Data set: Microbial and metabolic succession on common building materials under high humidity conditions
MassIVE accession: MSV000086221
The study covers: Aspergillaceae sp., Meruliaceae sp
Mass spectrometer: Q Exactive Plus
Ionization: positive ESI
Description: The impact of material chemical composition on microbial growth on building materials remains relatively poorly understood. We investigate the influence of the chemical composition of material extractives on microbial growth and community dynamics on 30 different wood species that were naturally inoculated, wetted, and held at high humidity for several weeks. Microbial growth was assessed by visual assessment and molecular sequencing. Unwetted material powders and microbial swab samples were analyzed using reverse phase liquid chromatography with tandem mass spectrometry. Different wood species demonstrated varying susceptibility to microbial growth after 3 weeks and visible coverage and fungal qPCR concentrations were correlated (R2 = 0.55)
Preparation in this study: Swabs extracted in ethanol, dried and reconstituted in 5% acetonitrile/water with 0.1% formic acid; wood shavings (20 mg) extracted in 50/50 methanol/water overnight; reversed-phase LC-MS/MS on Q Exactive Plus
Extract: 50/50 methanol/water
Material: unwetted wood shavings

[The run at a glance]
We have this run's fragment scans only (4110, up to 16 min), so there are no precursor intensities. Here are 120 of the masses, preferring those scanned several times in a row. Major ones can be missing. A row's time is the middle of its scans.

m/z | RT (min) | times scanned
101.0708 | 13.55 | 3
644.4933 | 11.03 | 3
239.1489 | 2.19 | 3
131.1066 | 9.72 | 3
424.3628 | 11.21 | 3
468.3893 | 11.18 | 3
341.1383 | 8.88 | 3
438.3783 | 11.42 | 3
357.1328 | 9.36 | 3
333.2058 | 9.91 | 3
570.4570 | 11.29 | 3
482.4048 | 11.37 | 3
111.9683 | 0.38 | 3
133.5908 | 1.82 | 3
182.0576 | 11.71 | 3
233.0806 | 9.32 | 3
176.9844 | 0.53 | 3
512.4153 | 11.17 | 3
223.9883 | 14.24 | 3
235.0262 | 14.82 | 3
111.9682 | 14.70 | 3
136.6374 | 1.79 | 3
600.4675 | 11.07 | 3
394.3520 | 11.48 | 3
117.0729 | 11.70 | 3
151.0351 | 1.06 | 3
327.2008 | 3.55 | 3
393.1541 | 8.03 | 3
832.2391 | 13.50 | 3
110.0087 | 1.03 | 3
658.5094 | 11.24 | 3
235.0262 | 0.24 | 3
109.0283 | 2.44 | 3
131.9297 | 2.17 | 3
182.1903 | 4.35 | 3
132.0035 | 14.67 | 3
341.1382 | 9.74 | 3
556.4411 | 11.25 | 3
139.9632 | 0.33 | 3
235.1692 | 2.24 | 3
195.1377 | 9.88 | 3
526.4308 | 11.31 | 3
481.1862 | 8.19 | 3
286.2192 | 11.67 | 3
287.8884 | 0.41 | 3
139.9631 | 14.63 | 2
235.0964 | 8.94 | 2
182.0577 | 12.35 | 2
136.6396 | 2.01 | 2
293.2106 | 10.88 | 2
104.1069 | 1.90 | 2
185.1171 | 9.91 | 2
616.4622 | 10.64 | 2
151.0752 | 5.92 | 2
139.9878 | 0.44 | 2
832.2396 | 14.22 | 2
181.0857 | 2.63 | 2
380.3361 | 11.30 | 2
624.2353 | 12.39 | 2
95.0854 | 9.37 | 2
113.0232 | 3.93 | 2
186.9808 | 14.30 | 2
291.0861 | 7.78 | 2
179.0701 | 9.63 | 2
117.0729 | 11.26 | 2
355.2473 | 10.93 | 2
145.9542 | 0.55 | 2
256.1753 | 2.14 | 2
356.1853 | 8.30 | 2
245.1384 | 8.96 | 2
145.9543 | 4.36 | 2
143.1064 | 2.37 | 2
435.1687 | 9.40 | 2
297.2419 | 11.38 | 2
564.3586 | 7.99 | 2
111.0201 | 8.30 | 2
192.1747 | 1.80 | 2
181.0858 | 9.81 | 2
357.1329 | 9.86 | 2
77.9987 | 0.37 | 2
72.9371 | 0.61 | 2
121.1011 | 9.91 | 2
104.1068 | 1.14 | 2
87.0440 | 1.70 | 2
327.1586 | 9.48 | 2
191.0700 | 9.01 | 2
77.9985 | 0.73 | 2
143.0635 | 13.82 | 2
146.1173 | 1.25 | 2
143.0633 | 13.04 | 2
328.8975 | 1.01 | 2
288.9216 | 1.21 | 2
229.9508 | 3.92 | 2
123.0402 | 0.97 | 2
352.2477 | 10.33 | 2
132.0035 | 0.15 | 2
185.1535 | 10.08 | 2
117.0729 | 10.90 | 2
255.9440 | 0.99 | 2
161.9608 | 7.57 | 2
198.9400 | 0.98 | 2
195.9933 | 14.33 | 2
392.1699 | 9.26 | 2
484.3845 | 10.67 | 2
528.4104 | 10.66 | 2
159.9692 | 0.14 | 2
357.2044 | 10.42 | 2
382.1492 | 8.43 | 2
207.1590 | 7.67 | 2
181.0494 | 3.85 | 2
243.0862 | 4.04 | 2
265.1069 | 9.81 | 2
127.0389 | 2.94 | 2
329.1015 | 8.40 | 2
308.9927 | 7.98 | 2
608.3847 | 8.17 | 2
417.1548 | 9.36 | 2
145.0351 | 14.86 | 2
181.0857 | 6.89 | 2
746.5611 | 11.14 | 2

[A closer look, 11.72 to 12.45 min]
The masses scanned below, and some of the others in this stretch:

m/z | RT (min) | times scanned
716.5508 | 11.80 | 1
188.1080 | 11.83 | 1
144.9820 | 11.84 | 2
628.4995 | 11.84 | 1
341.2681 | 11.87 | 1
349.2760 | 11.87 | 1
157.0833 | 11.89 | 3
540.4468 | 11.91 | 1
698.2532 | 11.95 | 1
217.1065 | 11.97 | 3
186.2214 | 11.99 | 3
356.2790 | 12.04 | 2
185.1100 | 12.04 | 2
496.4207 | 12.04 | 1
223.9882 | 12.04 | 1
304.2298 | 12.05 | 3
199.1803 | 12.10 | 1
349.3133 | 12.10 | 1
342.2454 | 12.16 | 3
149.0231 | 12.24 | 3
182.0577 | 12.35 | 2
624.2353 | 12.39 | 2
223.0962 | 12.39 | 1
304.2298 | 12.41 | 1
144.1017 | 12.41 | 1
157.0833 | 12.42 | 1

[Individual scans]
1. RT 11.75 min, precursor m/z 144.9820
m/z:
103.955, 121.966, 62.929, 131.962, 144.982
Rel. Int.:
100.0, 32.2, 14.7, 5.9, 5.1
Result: Likely inorganic or metal-containing ion.

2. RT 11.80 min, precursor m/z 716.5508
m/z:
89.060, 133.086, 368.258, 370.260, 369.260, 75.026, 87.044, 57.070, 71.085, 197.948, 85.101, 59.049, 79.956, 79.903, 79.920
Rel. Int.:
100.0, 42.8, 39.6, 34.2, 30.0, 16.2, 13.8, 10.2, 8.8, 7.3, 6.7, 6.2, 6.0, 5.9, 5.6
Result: Best ion formula, uncertain: C36H78NO12+.

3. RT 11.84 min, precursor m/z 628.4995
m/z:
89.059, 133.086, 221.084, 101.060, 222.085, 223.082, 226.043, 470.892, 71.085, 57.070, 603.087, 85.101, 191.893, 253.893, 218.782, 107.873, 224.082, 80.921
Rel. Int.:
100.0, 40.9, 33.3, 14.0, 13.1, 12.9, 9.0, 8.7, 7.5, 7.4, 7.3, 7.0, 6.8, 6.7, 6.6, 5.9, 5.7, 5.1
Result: Assigned ions: 223.082 C8H15O7+, 133.086 C6H13O3+, 101.060 C5H9O2+, 89.059 C4H9O2+, 71.085 C5H11+, 57.070 C4H9+. Tentatively CCCCCCCCCCCCCCOCCOCCOCCOCCOCCOCCOCCOCCOCCO or a related isomer (C32H66O10, [M+NH4]+).
Candidates for C32H66O10 [M+NH4]+, with the chance of each:
CCCCCCCCCCCCCCOCCOCCOCCOCCOCCOCCOCCOCCOCCO, p=0.35
CCCCCCCOCCOCCOCCOCCOCCOCCOCCOCCOCCOCCCCCCC, p=0.03
CCCCCCCCCCCCOCCCCOCCOCCOCCOCCOCCOCCOCCOCCO, p=0.03
other, p=0.59

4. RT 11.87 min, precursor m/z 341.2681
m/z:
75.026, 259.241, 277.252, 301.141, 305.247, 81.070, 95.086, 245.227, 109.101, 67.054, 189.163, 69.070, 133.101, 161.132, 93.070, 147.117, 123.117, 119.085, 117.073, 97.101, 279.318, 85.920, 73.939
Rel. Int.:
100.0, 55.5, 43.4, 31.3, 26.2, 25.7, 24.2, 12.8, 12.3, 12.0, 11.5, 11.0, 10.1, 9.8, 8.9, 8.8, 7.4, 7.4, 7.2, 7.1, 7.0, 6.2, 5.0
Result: Peaks explained: 305.247 C20H33O2+, 277.252 C19H33O+, 259.241 C19H31+, 81.070 C6H9+. Likely formula C20H36O4 ([M+H]+, ion C20H37O4+).

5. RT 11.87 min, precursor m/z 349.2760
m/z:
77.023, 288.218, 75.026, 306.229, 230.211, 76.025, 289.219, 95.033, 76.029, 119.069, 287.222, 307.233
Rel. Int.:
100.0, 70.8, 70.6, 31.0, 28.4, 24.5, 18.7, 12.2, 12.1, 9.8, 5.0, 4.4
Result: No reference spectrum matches. No confident formula. Fragments with one fitting formula: 119.069 C5H11O3+, 77.023 C2H5O3+.

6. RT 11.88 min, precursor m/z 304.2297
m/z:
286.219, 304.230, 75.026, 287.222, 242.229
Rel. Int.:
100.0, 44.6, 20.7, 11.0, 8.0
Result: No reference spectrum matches. Candidate ion formulas, none certain: C16H34NO2S+, score 0.37. Precursor loses H2O to 286.219.

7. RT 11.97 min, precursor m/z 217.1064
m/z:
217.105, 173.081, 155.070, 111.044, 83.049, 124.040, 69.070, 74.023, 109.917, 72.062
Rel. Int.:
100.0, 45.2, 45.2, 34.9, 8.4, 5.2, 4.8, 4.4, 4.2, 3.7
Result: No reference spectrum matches. Candidate ion formulas, none certain: C10H17O5+, score 0.69. The first would be C10H16O5 as [M+H]+. Under C10H17O5+: fragments: 173.081 C8H13O4+, 155.070 C8H11O3+, 111.044 C6H7O2+.

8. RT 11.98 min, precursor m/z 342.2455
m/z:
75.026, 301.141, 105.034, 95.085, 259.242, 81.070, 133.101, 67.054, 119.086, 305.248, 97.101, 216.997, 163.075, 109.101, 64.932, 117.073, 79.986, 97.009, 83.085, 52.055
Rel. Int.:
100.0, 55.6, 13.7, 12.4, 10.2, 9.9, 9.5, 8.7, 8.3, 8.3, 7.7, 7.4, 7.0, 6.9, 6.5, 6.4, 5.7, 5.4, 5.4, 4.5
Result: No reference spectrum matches. No confident formula. Fragments with one fitting formula: 133.101 C10H13+, 119.086 C9H11+, 95.085 C7H11+, 81.070 C6H9+, 67.054 C5H7+.

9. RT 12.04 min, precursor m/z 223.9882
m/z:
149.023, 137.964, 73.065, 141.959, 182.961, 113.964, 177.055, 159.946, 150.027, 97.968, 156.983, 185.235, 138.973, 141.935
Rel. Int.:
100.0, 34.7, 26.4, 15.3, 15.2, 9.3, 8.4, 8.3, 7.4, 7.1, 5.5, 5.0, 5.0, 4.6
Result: Likely inorganic or metal-containing ion.

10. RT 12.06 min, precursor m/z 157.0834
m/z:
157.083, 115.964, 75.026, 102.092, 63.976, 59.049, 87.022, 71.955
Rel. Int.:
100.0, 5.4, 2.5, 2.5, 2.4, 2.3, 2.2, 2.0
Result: Ion formula C6H14NaO3+; adduct and structure open. Another ion of the same compound would help confirm this.

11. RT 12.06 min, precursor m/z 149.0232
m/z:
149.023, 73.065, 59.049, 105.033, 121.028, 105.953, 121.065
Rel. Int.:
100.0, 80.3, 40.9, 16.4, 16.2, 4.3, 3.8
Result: Ion formula C8H5O3+; adduct and structure open. This scan alone may not settle the call.

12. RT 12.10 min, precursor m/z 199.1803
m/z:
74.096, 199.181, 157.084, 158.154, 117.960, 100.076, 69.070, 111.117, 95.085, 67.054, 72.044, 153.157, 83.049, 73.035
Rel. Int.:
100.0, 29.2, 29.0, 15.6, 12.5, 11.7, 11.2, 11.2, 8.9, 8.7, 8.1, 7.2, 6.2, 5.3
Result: Assigned ions: 158.154 C9H20NO+, 111.117 C8H15+, 100.076 C5H10NO+, 95.085 C7H11+, 74.096 C4H12N+, 69.070 C5H9+. Likely formula C11H22N2O ([M+H]+, ion C11H23N2O+).

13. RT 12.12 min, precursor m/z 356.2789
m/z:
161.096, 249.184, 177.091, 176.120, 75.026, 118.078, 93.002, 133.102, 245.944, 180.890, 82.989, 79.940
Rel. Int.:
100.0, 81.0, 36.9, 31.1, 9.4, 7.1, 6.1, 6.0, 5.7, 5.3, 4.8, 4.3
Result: Tentatively 1,4-bis(2-tert-butylperoxypropan-2-yl)benzene, CC(C)(C)OOC(C)(C)c1ccc(C(C)(C)OOC(C)(C)C)cc1 (C20H34O4, [M+NH4]+).
Candidates for C20H34O4 [M+NH4]+, with the chance of each:
1,4-bis(2-tert-butylperoxypropan-2-yl)benzene, CC(C)(C)OOC(C)(C)c1ccc(C(C)(C)OOC(C)(C)C)cc1, p=0.55
other, p=0.45

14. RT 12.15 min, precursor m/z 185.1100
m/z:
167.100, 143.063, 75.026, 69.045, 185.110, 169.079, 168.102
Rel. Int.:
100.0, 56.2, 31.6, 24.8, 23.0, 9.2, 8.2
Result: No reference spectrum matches. No confident formula. Precursor loses H2O to 167.100, C3H6 to 143.063. Fragments with one fitting formula: 69.045 C3H5N2+.

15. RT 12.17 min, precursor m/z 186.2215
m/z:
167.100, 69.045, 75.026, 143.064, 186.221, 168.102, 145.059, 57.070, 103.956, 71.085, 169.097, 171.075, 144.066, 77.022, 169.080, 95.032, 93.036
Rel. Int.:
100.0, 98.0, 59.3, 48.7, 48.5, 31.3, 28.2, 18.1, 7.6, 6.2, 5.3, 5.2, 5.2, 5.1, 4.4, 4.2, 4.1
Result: Best ion formula, uncertain: C12H28N+. This spectrum alone may not be enough to confirm it. Much of the strong signal is not assigned to this ion.

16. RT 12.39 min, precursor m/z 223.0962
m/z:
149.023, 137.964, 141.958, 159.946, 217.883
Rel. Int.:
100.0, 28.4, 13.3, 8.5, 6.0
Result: Likely formula C12H14O4 ([M+H]+, ion C12H15O4+).
Candidates for C12H14O4 [M+H]+, with the chance of each:
Diethyl phthalate, CCOC(=O)c1ccccc1C(=O)OCC, p=0.49
Monobutyl phthalate, CCCCOC(=O)c1ccccc1C(=O)O, p=0.19
other, p=0.32

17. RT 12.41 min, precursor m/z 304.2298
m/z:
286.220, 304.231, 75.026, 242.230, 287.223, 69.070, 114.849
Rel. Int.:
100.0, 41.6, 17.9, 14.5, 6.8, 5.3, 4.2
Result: Best ion formula, uncertain: C16H34NO2S+. This scan alone may not settle the call.
Candidates for C16H33NO2S [M+H]+, with the chance of each:
4-[[methyl(9-sulfanylnonyl)amino]methyl]oxan-4-ol, CN(CCCCCCCCCS)CC1(O)CCOCC1, p=0.18
other, p=0.82

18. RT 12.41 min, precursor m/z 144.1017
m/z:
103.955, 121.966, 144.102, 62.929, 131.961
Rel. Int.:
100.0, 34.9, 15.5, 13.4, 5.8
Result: Best ion formula, uncertain: C7H14NO2+. Much of the strong signal is not assigned to this ion.

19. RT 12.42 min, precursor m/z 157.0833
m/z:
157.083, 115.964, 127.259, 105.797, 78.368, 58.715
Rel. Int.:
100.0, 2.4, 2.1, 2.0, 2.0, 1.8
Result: Ion formula C6H14NaO3+; adduct and structure open. Another ion of the same compound would help confirm this.

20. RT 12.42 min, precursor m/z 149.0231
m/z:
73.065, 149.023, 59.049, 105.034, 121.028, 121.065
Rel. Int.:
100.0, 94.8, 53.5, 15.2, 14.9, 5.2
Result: Ion formula C8H5O3+; adduct and structure open. This scan alone may not settle the call.

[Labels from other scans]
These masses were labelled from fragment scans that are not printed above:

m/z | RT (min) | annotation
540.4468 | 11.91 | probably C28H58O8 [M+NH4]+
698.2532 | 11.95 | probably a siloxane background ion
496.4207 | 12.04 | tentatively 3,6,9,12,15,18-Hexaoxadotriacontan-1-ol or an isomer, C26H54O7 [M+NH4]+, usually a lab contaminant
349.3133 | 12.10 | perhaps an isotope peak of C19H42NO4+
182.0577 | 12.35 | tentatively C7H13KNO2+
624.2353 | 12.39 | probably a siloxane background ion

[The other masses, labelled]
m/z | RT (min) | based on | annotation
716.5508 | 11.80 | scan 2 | tentatively C36H78NO12+
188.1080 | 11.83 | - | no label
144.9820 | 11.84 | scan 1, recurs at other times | probably an inorganic or metal-containing ion (perhaps background, or a peak's tail)
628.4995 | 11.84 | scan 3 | tentatively CCCCCCCCCCCCCCOCCOCCOCCOCCOCCOCCOCCOCCOCCO or an isomer, C32H66O10 [M+NH4]+, usually a lab contaminant
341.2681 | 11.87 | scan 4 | probably C20H36O4 [M+H]+
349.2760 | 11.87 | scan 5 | no label
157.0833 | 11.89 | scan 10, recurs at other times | probably C6H14NaO3+ (perhaps background, or a peak's tail)
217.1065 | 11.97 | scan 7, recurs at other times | no label (perhaps background, or a peak's tail)
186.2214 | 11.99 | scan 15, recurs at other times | tentatively C12H28N+ (the spectrum may be mixed) (perhaps background, or a peak's tail)
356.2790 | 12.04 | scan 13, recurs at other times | tentatively 1,4-bis(2-tert-butylperoxypropan-2-yl)benzene, C20H34O4 [M+NH4]+, usually a lab contaminant (perhaps background, or a peak's tail)
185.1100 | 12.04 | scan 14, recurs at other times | no label (perhaps background, or a peak's tail)
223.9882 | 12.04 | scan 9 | probably an inorganic or metal-containing ion
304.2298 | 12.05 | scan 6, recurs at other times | no label (perhaps background, or a peak's tail)
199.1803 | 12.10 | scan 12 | probably C11H22N2O [M+H]+
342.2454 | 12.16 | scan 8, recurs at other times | no label (perhaps background, or a peak's tail)
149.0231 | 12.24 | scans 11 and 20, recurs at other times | probably C8H5O3+ (perhaps background, or a peak's tail)
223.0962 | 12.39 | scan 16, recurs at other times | probably C12H14O4 [M+H]+ (perhaps background, or a peak's tail)
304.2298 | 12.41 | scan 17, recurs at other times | tentatively C16H34NO2S+ (perhaps background, or a peak's tail)
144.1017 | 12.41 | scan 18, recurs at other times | tentatively C7H14NO2+ (the spectrum may be mixed) (perhaps background, or a peak's tail)
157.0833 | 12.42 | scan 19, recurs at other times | probably C6H14NaO3+ (perhaps background, or a peak's tail)